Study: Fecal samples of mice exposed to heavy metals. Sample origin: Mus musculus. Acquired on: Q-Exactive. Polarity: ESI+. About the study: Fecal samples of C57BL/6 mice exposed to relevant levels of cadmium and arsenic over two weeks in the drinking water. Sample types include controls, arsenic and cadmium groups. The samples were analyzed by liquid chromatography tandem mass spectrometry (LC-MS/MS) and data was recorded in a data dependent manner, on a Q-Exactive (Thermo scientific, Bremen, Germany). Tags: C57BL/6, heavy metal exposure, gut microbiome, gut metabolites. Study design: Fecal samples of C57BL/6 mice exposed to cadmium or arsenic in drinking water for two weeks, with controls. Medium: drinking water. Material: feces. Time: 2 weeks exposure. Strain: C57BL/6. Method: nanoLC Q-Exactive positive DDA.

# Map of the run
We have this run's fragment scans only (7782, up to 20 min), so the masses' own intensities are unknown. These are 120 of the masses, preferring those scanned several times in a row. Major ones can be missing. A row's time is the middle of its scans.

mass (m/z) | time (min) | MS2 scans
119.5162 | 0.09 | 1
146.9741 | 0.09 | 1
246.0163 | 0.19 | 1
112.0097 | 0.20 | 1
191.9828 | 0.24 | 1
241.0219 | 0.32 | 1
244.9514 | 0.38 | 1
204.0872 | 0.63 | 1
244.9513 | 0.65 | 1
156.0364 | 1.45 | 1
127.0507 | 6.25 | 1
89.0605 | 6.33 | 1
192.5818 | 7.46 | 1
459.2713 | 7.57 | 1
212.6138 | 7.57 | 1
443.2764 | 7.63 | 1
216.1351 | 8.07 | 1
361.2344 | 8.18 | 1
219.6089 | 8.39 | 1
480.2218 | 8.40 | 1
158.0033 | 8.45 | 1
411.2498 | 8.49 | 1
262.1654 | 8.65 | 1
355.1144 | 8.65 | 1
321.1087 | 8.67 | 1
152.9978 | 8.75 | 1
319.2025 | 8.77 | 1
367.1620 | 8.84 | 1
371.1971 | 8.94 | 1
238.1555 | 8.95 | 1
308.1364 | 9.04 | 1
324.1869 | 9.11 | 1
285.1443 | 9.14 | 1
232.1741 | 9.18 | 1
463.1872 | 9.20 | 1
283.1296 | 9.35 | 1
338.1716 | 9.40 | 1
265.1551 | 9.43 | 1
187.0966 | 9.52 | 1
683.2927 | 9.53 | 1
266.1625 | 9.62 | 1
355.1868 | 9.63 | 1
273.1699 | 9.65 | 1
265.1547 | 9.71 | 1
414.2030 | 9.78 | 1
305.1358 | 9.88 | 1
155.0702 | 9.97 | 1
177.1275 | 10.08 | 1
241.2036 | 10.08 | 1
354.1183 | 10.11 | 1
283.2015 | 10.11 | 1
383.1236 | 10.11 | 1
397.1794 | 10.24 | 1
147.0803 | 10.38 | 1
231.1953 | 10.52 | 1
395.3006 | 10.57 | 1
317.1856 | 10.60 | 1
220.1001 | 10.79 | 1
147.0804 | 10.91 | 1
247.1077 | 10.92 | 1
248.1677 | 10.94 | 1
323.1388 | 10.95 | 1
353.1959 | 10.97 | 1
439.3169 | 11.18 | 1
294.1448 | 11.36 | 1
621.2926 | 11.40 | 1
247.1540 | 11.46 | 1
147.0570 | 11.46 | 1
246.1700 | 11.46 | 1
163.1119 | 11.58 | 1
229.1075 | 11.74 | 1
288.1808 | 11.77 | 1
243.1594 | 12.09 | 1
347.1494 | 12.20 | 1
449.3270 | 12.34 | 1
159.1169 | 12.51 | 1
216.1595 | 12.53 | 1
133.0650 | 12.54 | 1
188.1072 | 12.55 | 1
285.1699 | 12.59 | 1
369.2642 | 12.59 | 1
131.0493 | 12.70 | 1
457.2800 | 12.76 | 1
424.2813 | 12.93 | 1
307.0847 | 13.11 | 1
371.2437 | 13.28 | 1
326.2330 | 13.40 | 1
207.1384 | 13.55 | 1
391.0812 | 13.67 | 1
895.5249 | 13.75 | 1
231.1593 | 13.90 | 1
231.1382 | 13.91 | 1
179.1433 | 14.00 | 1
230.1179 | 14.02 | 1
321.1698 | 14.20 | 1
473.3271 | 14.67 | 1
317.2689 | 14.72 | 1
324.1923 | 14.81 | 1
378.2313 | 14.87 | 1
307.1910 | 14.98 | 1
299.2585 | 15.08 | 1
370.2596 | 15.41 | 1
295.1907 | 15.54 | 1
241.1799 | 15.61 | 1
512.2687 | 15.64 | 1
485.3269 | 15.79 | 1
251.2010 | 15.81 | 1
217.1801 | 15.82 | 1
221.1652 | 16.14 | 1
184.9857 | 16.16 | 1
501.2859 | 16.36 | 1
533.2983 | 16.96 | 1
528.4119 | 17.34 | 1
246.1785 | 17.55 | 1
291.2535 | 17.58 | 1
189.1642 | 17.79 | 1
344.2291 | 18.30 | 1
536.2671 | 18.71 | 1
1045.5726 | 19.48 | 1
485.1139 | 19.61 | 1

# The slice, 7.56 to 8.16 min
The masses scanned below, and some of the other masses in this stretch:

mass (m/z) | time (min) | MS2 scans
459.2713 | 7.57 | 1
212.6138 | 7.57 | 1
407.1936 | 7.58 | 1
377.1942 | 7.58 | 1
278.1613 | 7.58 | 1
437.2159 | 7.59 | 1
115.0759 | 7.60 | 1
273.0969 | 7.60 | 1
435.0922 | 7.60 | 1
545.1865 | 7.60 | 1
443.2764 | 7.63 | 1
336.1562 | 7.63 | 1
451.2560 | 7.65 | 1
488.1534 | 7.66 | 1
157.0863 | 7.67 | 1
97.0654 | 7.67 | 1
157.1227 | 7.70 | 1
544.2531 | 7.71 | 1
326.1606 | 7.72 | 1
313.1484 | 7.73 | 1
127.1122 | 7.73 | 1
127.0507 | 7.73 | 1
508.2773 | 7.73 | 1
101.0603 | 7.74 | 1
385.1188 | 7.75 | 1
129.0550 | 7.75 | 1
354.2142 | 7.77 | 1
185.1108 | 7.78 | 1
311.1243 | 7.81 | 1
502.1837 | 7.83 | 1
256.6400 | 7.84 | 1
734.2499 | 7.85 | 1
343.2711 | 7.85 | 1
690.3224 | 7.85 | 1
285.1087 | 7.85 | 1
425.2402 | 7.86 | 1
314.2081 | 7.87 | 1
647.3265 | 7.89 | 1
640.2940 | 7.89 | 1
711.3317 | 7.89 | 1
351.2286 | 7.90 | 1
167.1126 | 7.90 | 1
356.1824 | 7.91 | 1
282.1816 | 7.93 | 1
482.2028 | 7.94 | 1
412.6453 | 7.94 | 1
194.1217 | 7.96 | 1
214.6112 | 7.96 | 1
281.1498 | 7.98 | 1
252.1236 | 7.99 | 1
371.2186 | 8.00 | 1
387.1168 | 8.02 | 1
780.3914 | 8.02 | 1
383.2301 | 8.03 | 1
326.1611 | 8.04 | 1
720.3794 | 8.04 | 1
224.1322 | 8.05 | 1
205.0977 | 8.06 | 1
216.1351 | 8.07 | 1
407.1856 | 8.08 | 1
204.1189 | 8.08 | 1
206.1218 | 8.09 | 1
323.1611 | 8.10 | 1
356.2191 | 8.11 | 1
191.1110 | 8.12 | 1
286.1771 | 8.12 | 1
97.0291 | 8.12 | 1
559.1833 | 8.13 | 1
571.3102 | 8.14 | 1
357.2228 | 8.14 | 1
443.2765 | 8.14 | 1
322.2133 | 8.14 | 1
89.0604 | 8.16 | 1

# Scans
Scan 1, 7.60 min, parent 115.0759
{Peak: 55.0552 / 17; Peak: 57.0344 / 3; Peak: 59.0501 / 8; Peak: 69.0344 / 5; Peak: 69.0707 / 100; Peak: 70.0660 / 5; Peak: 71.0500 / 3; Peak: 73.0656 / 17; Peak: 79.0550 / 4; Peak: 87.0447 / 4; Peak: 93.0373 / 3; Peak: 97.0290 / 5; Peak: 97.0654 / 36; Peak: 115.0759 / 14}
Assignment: C6H11O2+; most likely C6H10O2 as [M+H]+. No structure assigned.
Fragment ions:
115.0759 = C6H11O2+ precursor
97.0654 = C6H9O+ (loss of H2O)
73.0656 = C4H9O+ (loss of C2H2O)
69.0707 = C5H9+ (loss of CH2O2)
69.0344 = C4H5O+ (loss of C2H6O)
59.0501 = C3H7O+ (loss of C3H4O)
55.0552 = C4H7+ (loss of C2H4O2)

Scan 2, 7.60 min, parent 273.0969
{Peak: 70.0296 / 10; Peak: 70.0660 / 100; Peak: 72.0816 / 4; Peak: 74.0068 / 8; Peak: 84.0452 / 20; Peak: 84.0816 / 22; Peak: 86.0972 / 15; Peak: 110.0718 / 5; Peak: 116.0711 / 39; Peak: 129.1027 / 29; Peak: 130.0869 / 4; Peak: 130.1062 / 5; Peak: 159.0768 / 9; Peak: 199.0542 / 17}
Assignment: By mass alone: 116.0711 C5H10NO2+, 86.0972 C5H12N+, 84.0816 C5H10N+, 84.0452 C4H6NO+, 70.0660 C4H8N+, 70.0296 C3H4NO+. Possible markers: 86.0972 (leucine or isoleucine immonium), 84.0816 (lysine or pipecolate immonium), 84.0452 (glutamate or glutamine fragment). No formula scored well. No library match.

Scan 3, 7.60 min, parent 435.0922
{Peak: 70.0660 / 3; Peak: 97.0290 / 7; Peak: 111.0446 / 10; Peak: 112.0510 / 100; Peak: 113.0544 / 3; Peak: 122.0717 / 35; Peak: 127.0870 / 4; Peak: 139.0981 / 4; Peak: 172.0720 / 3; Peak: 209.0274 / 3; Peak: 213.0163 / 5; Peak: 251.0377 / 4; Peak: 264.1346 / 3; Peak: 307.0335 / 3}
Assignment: By mass alone: 122.0717 C6H8N3+, 112.0510 C4H6N3O+, 111.0446 C6H7O2+, 97.0290 C5H5O2+. No formula scored well. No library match.

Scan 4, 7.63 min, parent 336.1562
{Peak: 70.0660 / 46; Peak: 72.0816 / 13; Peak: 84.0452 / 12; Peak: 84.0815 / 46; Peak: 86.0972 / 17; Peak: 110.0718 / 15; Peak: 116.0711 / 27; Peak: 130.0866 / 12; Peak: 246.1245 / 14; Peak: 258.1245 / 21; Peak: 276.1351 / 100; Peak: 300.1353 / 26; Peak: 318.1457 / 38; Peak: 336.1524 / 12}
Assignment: Tentative composition C16H22N3O5+. This spectrum alone may not be enough to confirm it.
Fragment ions:
318.1457 = C16H20N3O4+ (loss of H2O)
300.1353 = C16H18N3O3+ (loss of 2 H2O)
276.1351 = C14H18N3O3+ (loss of C2H4O2)
258.1245 = C14H16N3O2+ (loss of C2H6O3)
246.1245 = C13H16N3O2+ (loss of C3H6O3)
130.0866 = C6H12NO2+
116.0711 = C5H10NO2+
110.0718 = C5H8N3+
86.0972 = C5H12N+
84.0815 = C5H10N+
84.0452 = C4H6NO+
72.0816 = C4H10N+
70.0660 = C4H8N+

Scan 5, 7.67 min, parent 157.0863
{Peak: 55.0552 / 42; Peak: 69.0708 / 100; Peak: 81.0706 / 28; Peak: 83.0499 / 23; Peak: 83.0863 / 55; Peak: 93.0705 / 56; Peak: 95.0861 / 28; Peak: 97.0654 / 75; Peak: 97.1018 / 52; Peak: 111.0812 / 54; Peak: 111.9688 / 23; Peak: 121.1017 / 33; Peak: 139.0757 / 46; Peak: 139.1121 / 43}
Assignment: Composition C8H13O3+; not identified further.
Fragment ions:
139.0757 = C8H11O2+ (loss of H2O)
111.0812 = C7H11O+ (loss of CH2O2)
97.0654 = C6H9O+ (loss of C2H4O2)
95.0861 = C7H11+ (loss of CH2O3)
93.0705 = C7H9+ (loss of CH2O2 + H2O)
83.0863 = C6H11+ (loss of C2H2O3)
83.0499 = C5H7O+ (loss of C3H6O2)
81.0706 = C6H9+ (loss of C2H4O3)
69.0708 = C5H9+ (loss of C3H4O3)
55.0552 = C4H7+

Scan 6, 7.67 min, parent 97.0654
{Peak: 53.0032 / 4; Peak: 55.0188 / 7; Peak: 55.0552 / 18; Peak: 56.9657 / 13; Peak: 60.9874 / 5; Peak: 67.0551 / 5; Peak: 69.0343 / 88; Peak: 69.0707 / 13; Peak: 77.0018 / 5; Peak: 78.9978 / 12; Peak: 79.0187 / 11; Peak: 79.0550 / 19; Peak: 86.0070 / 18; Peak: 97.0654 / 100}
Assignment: Composition C6H9O+; not identified further.
Fragment ions:
97.0654 = C6H9O+ precursor
79.0550 = C6H7+ (loss of H2O)
69.0707 = C5H9+ (loss of CO)
69.0343 = C4H5O+ (loss of C2H4)
67.0551 = C5H7+ (loss of CH2O)
55.0552 = C4H7+ (loss of C2H2O)
55.0188 = C3H3O+ (loss of C3H6)
53.0032 = C3HO+ (loss of C3H8)

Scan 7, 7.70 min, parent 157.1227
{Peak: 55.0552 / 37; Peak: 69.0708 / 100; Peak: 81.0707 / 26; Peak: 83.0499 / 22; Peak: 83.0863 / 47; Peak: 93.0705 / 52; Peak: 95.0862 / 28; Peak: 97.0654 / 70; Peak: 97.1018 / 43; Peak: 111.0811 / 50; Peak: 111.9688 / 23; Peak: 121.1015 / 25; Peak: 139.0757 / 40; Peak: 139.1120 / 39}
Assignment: C9H17O2+; most likely C9H16O2 as [M+H]+. No structure assigned.
Fragment ions:
139.1120 = C9H15O+ (loss of H2O)
121.1015 = C9H13+ (loss of 2 H2O)
111.0811 = C7H11O+ (loss of C2H6O)
97.1018 = C7H13+ (loss of C2H4O2)
97.0654 = C6H9O+ (loss of C3H8O)
95.0862 = C7H11+ (loss of C2H6O2)
93.0705 = C7H9+
83.0863 = C6H11+ (loss of C3H6O2)
83.0499 = C5H7O+ (loss of C4H10O)
81.0707 = C6H9+ (loss of C3H8O2)
69.0708 = C5H9+ (loss of C4H8O2)
55.0552 = C4H7+

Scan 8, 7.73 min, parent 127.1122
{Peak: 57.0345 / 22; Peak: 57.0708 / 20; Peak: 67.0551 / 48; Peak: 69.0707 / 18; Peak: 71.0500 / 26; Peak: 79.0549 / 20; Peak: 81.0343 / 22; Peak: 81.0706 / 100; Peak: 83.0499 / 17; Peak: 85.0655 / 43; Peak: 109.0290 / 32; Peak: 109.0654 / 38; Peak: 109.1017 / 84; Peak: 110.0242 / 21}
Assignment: Composition C8H15O+; not identified further.
Fragment ions:
109.1017 = C8H13+ (loss of H2O)
85.0655 = C5H9O+ (loss of C3H6)
83.0499 = C5H7O+ (loss of C3H8)
81.0706 = C6H9+ (loss of C2H6O)
79.0549 = C6H7+
71.0500 = C4H7O+ (loss of C4H8)
69.0707 = C5H9+ (loss of C3H6O)
67.0551 = C5H7+ (loss of C3H8O)
57.0708 = C4H9+ (loss of C4H6O)
57.0345 = C3H5O+ (loss of C5H10)

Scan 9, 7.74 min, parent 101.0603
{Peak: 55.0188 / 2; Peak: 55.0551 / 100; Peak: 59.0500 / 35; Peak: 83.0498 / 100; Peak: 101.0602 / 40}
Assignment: Composition C5H9O2+; not identified further.
Fragment ions:
101.0602 = C5H9O2+ precursor
83.0498 = C5H7O+ (loss of H2O)
59.0500 = C3H7O+ (loss of C2H2O)
55.0551 = C4H7+ (loss of CH2O2)

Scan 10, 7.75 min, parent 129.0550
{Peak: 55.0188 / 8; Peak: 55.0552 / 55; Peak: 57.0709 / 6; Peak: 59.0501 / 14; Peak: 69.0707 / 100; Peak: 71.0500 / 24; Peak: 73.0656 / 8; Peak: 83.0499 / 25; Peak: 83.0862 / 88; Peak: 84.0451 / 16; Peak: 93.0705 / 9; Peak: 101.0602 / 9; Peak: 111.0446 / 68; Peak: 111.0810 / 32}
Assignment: Composition C6H9O3+; not identified further. May be an in-source fragment.
Fragment ions:
111.0446 = C6H7O2+ (loss of H2O)
101.0602 = C5H9O2+ (loss of CO)
83.0499 = C5H7O+ (loss of CH2O2)
73.0656 = C4H9O+ (loss of C2O2)
71.0500 = C4H7O+ (loss of C2H2O2)
59.0501 = C3H7O+ (loss of C3H2O2)
57.0709 = C4H9+ (loss of C2O3)
55.0552 = C4H7+ (loss of C2H2O3)
55.0188 = C3H3O+ (loss of C3H6O2)

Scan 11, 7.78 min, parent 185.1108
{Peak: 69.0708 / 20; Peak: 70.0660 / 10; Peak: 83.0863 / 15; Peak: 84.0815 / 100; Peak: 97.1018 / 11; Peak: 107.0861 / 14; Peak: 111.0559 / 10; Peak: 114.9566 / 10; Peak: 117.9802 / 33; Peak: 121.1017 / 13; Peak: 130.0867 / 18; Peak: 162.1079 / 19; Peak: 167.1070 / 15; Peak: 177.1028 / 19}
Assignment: By mass alone: 121.1017 C9H13+, 107.0861 C8H11+, 97.1018 C7H13+, 84.0815 C5H10N+, 83.0863 C6H11+, 70.0660 C4H8N+, 69.0708 C5H9+. Possible markers: 84.0815 (lysine or pipecolate immonium). No formula scored well. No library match.

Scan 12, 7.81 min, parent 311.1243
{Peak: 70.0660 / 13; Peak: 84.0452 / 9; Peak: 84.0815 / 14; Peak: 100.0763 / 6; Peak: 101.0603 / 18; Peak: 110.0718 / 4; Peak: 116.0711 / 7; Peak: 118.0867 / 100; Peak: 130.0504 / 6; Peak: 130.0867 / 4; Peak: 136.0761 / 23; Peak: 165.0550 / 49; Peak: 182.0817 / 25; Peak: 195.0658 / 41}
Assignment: Likely Glutamyltyrosine, NC(CCC(=O)NC(Cc1ccc(O)cc1)C(=O)O)C(=O)O or a close isomer (C14H18N2O6, [M+H]+).
Fragment ions:
195.0658 = C10H11O4+
182.0817 = C9H12NO3+
165.0550 = C9H9O3+
136.0761 = C8H10NO+
130.0867 = C6H12NO2+
130.0504 = C5H8NO3+
118.0867 = C5H12NO2+
116.0711 = C5H10NO2+
101.0603 = C5H9O2+
100.0763 = C5H10NO+
84.0815 = C5H10N+
84.0452 = C4H6NO+
70.0660 = C4H8N+
Possible structures for C14H18N2O6 [M+H]+ (probability):
0.18 Glutamyltyrosine, NC(CCC(=O)NC(Cc1ccc(O)cc1)C(=O)O)C(=O)O
0.17 NC(=O)CCC(NC(Cc1ccc(O)cc1)C(=O)O)C(=O)O
0.65 something else

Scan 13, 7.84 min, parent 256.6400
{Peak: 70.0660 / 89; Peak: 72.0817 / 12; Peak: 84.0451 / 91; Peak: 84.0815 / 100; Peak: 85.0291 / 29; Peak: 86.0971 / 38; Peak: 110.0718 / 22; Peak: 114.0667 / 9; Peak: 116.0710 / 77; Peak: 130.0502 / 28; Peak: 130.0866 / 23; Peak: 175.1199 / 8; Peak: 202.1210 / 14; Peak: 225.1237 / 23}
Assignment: No formula scored well. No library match.

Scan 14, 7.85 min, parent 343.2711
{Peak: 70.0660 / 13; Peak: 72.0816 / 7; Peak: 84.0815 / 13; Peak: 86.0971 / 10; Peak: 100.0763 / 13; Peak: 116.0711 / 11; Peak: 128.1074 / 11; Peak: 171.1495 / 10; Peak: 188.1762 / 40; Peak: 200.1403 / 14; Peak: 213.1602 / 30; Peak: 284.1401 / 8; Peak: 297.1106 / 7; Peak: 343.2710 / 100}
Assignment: C17H35N4O3+; most likely C17H34N4O3 as [M+H]+. No structure assigned.
Fragment ions:
343.2710 = C17H35N4O3+ precursor
213.1602 = C11H21N2O2+
200.1403 = C9H18N3O2+
188.1762 = C9H22N3O+
171.1495 = C9H19N2O+
128.1074 = C7H14NO+
116.0711 = C5H10NO2+
100.0763 = C5H10NO+
86.0971 = C5H12N+
84.0815 = C5H10N+
72.0816 = C4H10N+
70.0660 = C4H8N+

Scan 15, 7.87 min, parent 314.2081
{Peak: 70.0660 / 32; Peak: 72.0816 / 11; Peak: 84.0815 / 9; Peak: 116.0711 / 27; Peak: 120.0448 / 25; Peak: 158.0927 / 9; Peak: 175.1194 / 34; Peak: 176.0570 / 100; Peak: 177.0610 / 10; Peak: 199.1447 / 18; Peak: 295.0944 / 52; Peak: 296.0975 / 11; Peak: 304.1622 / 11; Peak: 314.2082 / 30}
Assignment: Composition C15H28N3O4+; not identified further. A better scan would help confirm this.

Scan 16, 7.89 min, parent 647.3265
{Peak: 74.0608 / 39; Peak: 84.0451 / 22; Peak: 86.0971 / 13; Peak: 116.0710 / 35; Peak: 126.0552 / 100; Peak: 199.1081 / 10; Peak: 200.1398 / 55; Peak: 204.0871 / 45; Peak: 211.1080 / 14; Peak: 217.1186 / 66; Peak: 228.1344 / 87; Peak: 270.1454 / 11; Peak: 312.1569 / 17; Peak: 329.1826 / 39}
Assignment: C27H47N6O12+; most likely C27H46N6O12 as [M+H]+. No structure assigned.
Fragment ions:
312.1569 = C14H22N3O5+
270.1454 = C12H20N3O4+
228.1344 = C10H18N3O3+
217.1186 = C9H17N2O4+
211.1080 = C10H15N2O3+
204.0871 = C8H14NO5+
200.1398 = C9H18N3O2+
199.1081 = C9H15N2O3+
126.0552 = C6H8NO2+
116.0710 = C5H10NO2+
86.0971 = C5H12N+
84.0451 = C4H6NO+
74.0608 = C3H8NO+
Possible structures for C27H46N6O12 [M+H]+ (probability):
0.09 CC(=O)NC1C(NC(=O)CC(N)C(=O)NC(CC(C)C)C(=O)NC(C(=O)N2CCCC2C(=O)O)C(C)O)OC(CO)C(O)C1O (in silico)
0.03 CC(=O)NC1C(OC(C)C(NC(=O)C(CC(C)C)NC(=O)C(N)CC(N)=O)C(=O)N2CCCC2C(=O)O)OC(CO)C(O)C1O (in silico)
0.88 something else

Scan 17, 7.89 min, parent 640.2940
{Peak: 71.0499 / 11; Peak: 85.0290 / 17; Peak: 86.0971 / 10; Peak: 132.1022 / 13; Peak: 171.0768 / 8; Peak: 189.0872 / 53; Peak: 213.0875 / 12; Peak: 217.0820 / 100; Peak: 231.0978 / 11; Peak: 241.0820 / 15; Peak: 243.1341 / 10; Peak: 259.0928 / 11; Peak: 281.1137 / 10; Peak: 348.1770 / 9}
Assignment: By mass alone: 171.0768 C7H11N2O3+, 86.0971 C5H12N+, 85.0290 C4H5O2+, 71.0499 C4H7O+. No formula scored well. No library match.

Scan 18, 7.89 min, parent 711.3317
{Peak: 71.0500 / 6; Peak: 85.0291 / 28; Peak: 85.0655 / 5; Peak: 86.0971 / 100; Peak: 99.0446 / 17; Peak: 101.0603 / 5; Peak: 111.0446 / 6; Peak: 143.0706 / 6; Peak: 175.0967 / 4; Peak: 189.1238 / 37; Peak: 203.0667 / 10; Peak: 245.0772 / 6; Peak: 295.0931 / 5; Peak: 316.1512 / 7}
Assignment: By mass alone: 111.0446 C6H7O2+, 101.0603 C5H9O2+, 99.0446 C5H7O2+, 86.0971 C5H12N+, 85.0655 C5H9O+, 85.0291 C4H5O2+, 71.0500 C4H7O+. Possible markers: 86.0971 (leucine or isoleucine immonium). Tentative formulas, best first: C32H52N2NaO14+ 0.17. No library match.

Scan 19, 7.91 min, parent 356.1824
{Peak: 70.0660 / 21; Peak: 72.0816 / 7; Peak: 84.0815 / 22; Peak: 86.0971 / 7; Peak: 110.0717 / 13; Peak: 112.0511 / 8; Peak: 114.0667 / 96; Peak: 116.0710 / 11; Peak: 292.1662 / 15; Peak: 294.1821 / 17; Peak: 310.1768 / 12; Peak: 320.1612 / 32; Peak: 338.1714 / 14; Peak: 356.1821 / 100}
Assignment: Composition C16H26N3O6+; not identified further.
Fragment ions:
356.1821 = C16H26N3O6+ precursor
338.1714 = C16H24N3O5+ (loss of H2O)
320.1612 = C16H22N3O4+ (loss of 2 H2O)
310.1768 = C15H24N3O4+ (loss of CH2O2)
294.1821 = C15H24N3O3+ (loss of CH2O3)
292.1662 = C15H22N3O3+ (loss of CH2O2 + H2O)
114.0667 = C4H8N3O+
112.0511 = C4H6N3O+
110.0717 = C5H8N3+
86.0971 = C5H12N+
84.0815 = C5H10N+
72.0816 = C4H10N+
70.0660 = C4H8N+

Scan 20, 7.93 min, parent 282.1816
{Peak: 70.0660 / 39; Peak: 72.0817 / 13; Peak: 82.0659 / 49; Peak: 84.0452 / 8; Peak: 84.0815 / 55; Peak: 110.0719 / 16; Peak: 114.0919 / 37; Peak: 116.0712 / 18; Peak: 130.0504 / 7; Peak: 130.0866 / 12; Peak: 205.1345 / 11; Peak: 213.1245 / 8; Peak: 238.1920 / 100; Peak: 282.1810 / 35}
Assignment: Tentative composition C14H24N3O3+. This ion alone may not settle the call.
Fragment ions:
282.1810 = C14H24N3O3+ precursor
238.1920 = C13H24N3O+ (loss of CO2)
213.1245 = C10H17N2O3+ (loss of C4H7N)
205.1345 = C12H17N2O+ (loss of C2H7NO2)
130.0866 = C6H12NO2+
130.0504 = C5H8NO3+
116.0712 = C5H10NO2+
114.0919 = C6H12NO+
110.0719 = C5H8N3+
84.0815 = C5H10N+
84.0452 = C4H6NO+
82.0659 = C5H8N+
72.0817 = C4H10N+
70.0660 = C4H8N+

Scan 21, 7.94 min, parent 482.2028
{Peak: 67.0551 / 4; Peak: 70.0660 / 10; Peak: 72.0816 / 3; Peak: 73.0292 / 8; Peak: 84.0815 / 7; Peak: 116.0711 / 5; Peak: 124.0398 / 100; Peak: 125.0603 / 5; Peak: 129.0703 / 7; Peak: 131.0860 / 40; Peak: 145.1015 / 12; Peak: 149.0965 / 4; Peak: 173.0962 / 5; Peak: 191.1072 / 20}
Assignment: Composition C23H32NO10+; not identified further.
Fragment ions:
191.1072 = C12H15O2+
173.0962 = C12H13O+
149.0965 = C10H13O+
145.1015 = C11H13+
131.0860 = C10H11+
129.0703 = C10H9+
125.0603 = C7H9O2+
124.0398 = C6H6NO2+
116.0711 = C5H10NO2+
84.0815 = C5H10N+
73.0292 = C3H5O2+
70.0660 = C4H8N+

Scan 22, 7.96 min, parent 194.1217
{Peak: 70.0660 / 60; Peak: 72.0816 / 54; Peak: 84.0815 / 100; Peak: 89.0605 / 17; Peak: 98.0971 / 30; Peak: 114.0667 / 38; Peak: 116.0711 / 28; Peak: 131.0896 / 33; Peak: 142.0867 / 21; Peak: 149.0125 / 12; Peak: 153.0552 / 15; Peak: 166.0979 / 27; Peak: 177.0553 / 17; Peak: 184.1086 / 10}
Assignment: By mass alone: 89.0605 C4H9O2+, 72.0816 C4H10N+. Possible markers: 89.0605 (polyethylene glycol unit). Tentative formulas, best first: C8H20NO2S+ 0.26. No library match.

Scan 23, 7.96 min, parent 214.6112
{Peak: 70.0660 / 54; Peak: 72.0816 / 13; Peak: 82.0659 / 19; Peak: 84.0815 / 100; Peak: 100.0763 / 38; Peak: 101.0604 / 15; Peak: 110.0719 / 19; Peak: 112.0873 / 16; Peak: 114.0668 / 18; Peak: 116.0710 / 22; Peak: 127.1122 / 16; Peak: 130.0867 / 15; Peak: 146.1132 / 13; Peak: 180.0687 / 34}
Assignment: No formula scored well. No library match.

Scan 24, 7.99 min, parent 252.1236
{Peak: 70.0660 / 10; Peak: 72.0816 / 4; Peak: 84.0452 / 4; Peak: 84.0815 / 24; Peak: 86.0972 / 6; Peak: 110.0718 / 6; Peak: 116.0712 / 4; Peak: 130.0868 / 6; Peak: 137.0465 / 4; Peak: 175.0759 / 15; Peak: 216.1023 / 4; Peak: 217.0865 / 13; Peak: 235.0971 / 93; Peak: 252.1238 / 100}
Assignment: Composition C13H18NO4+; not identified further.
Fragment ions:
252.1238 = C13H18NO4+ precursor
235.0971 = C13H15O4+ (loss of NH3)
217.0865 = C13H13O3+ (loss of H2O + NH3)
175.0759 = C11H11O2+ (loss of C2H7NO2)
130.0868 = C6H12NO2+
116.0712 = C5H10NO2+
86.0972 = C5H12N+
84.0815 = C5H10N+
84.0452 = C4H6NO+
72.0816 = C4H10N+
70.0660 = C4H8N+

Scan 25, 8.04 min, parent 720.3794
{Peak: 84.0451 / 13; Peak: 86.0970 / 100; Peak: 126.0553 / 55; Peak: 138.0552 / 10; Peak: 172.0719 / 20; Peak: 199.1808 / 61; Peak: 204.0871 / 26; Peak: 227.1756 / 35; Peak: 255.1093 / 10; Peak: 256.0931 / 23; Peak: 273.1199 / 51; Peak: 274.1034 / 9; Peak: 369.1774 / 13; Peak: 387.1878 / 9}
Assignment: C30H54N7O13+; most likely C30H53N7O13 as [M+H]+. No structure assigned. Likely class: Polypeptides.
Fragment ions:
256.0931 = C10H14N3O5+
227.1756 = C12H23N2O2+
204.0871 = C8H14NO5+
199.1808 = C11H23N2O+
172.0719 = C6H10N3O3+
138.0552 = C7H8NO2+
126.0553 = C6H8NO2+
86.0970 = C5H12N+
84.0451 = C4H6NO+

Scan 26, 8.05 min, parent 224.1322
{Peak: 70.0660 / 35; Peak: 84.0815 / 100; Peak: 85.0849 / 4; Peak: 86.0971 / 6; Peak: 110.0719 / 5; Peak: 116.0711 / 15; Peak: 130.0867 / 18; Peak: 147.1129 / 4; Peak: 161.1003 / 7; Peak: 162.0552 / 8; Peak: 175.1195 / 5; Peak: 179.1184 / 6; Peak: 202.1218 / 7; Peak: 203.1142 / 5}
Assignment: By mass alone: 86.0971 C5H12N+. Tentative formulas, best first: C9H22NO3S+ 0.28. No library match.

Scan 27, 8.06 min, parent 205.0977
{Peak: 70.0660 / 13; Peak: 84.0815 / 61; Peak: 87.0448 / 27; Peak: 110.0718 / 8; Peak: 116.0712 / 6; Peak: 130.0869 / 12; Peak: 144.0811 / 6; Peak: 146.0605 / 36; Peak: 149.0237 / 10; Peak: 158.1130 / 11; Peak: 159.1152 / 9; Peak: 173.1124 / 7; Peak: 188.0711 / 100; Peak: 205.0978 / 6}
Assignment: Composition C11H13N2O2+; not identified further.
Fragment ions:
205.0978 = C11H13N2O2+ precursor
188.0711 = C11H10NO2+ (loss of NH3)
146.0605 = C9H8NO+ (loss of C2H5NO)
144.0811 = C10H10N+ (loss of CH3NO2)
116.0712 = C5H10NO2+ (loss of C6H3N)
87.0448 = C4H7O2+
84.0815 = C5H10N+
70.0660 = C4H8N+

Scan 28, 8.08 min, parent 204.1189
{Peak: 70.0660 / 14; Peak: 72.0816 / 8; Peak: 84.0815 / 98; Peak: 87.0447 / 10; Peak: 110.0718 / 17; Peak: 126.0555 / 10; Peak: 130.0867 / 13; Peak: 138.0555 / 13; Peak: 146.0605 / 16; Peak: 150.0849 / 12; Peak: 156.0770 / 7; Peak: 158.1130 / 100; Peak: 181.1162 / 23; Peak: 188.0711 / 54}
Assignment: Losses from the precursor: CH2O2 to 158.1130. By mass alone: 84.0815 C5H10N+, 72.0816 C4H10N+, 70.0660 C4H8N+. Possible markers: 84.0815 (lysine or pipecolate immonium). No formula scored well. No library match.

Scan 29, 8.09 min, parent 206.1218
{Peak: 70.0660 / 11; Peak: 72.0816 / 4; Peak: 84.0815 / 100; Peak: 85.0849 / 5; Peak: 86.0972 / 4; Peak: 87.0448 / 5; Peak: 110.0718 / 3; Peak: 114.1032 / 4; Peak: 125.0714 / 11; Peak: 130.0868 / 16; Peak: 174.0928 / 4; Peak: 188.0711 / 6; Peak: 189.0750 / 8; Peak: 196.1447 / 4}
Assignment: By mass alone: 130.0868 C6H12NO2+, 87.0448 C4H7O2+, 84.0815 C5H10N+, 70.0660 C4H8N+. Possible markers: 84.0815 (lysine or pipecolate immonium). Tentative formulas, best first: C9H20NO2S+ 0.25. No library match.

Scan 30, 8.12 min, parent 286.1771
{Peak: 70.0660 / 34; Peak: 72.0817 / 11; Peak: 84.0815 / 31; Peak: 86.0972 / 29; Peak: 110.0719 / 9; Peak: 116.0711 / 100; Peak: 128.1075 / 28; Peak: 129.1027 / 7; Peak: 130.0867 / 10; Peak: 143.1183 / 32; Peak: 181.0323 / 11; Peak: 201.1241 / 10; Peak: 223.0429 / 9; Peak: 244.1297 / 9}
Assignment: C13H24N3O4+; most likely C13H23N3O4 as [M+H]+. No structure assigned.
Fragment ions:
244.1297 = C10H18N3O4+ (loss of C3H6)
201.1241 = C9H17N2O3+ (loss of C4H7NO)
143.1183 = C7H15N2O+
130.0867 = C6H12NO2+
129.1027 = C6H13N2O+
128.1075 = C7H14NO+
116.0711 = C5H10NO2+
110.0719 = C5H8N3+
86.0972 = C5H12N+
84.0815 = C5H10N+
72.0817 = C4H10N+
70.0660 = C4H8N+
Possible structures for C13H23N3O4 [M+H]+ (probability):
0.33 Gly-Ile-Pro, CCC(C)C(NC(=O)CN)C(=O)N1CCCC1C(=O)O
0.04 CC(C)CC(N)C(=O)NCC(=O)N1CCCC1C(=O)O
0.04 Gly-Leu-Pro, CC(C)CC(NC(=O)CN)C(=O)N1CCCC1C(=O)O
0.59 something else

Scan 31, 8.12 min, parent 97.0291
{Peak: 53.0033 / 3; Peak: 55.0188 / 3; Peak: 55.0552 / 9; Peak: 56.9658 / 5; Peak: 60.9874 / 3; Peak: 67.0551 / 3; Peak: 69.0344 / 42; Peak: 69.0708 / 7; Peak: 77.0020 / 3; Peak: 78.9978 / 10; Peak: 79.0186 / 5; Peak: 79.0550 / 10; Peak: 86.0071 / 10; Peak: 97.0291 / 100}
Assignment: Tentative composition C5H5O2+.

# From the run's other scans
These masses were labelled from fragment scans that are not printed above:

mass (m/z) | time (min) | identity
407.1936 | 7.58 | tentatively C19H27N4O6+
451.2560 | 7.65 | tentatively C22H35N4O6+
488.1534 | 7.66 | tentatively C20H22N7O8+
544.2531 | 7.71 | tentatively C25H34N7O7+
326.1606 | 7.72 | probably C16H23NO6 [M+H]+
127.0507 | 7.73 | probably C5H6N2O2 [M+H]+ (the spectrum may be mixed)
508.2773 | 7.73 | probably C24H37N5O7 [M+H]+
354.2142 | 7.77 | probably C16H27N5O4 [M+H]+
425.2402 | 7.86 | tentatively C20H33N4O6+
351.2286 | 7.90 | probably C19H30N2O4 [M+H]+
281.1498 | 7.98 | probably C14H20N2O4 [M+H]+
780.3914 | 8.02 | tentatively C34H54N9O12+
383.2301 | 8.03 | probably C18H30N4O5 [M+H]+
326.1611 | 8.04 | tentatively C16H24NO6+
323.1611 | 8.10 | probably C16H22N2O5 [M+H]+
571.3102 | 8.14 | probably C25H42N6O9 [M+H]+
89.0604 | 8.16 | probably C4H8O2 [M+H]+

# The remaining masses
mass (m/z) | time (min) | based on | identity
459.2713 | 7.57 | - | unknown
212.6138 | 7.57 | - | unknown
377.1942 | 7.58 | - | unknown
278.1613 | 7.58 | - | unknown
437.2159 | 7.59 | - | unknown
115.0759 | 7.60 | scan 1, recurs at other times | probably C6H10O2 [M+H]+ (perhaps background, or a peak's tail)
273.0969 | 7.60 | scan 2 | unknown
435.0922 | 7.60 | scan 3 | unknown
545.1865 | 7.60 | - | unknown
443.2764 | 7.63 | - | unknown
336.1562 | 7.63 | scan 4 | tentatively C16H22N3O5+
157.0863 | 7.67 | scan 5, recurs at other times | C8H13O3+ (perhaps background, or a peak's tail)
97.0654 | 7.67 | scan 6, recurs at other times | C6H9O+ (perhaps background, or a peak's tail)
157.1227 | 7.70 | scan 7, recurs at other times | probably C9H16O2 [M+H]+ (perhaps background, or a peak's tail)
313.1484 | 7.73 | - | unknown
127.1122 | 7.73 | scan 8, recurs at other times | C8H15O+ (perhaps background, or a peak's tail)
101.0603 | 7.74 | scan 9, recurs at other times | C5H9O2+ (perhaps background, or a peak's tail)
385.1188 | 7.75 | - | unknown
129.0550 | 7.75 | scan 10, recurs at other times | C6H9O3+ (perhaps background, or a peak's tail)
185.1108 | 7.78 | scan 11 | unknown
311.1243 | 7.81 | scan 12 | likely Glutamyltyrosine or an isomer, C14H18N2O6 [M+H]+
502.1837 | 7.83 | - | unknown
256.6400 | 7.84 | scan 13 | unknown
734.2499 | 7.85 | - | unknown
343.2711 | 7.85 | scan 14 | probably C17H34N4O3 [M+H]+
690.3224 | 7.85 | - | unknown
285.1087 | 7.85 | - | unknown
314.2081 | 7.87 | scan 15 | probably C15H28N3O4+
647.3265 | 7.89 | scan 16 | probably C27H46N6O12 [M+H]+
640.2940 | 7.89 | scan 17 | unknown
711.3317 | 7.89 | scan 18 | unknown
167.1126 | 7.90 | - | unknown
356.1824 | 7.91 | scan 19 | C16H26N3O6+
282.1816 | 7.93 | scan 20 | tentatively C14H24N3O3+
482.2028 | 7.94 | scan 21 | C23H32NO10+
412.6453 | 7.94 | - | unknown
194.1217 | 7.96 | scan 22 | unknown
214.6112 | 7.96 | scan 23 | unknown
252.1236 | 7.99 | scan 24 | C13H18NO4+
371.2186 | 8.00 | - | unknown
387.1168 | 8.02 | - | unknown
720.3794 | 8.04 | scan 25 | probably C30H53N7O13 [M+H]+
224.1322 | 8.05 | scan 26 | unknown
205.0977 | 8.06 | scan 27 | C11H13N2O2+
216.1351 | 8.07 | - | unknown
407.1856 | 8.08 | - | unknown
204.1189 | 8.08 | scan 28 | unknown
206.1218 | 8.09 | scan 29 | unknown
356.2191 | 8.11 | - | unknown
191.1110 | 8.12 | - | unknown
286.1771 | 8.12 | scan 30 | probably C13H23N3O4 [M+H]+
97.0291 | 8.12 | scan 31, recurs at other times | tentatively C5H5O2+ (perhaps background, or a peak's tail)
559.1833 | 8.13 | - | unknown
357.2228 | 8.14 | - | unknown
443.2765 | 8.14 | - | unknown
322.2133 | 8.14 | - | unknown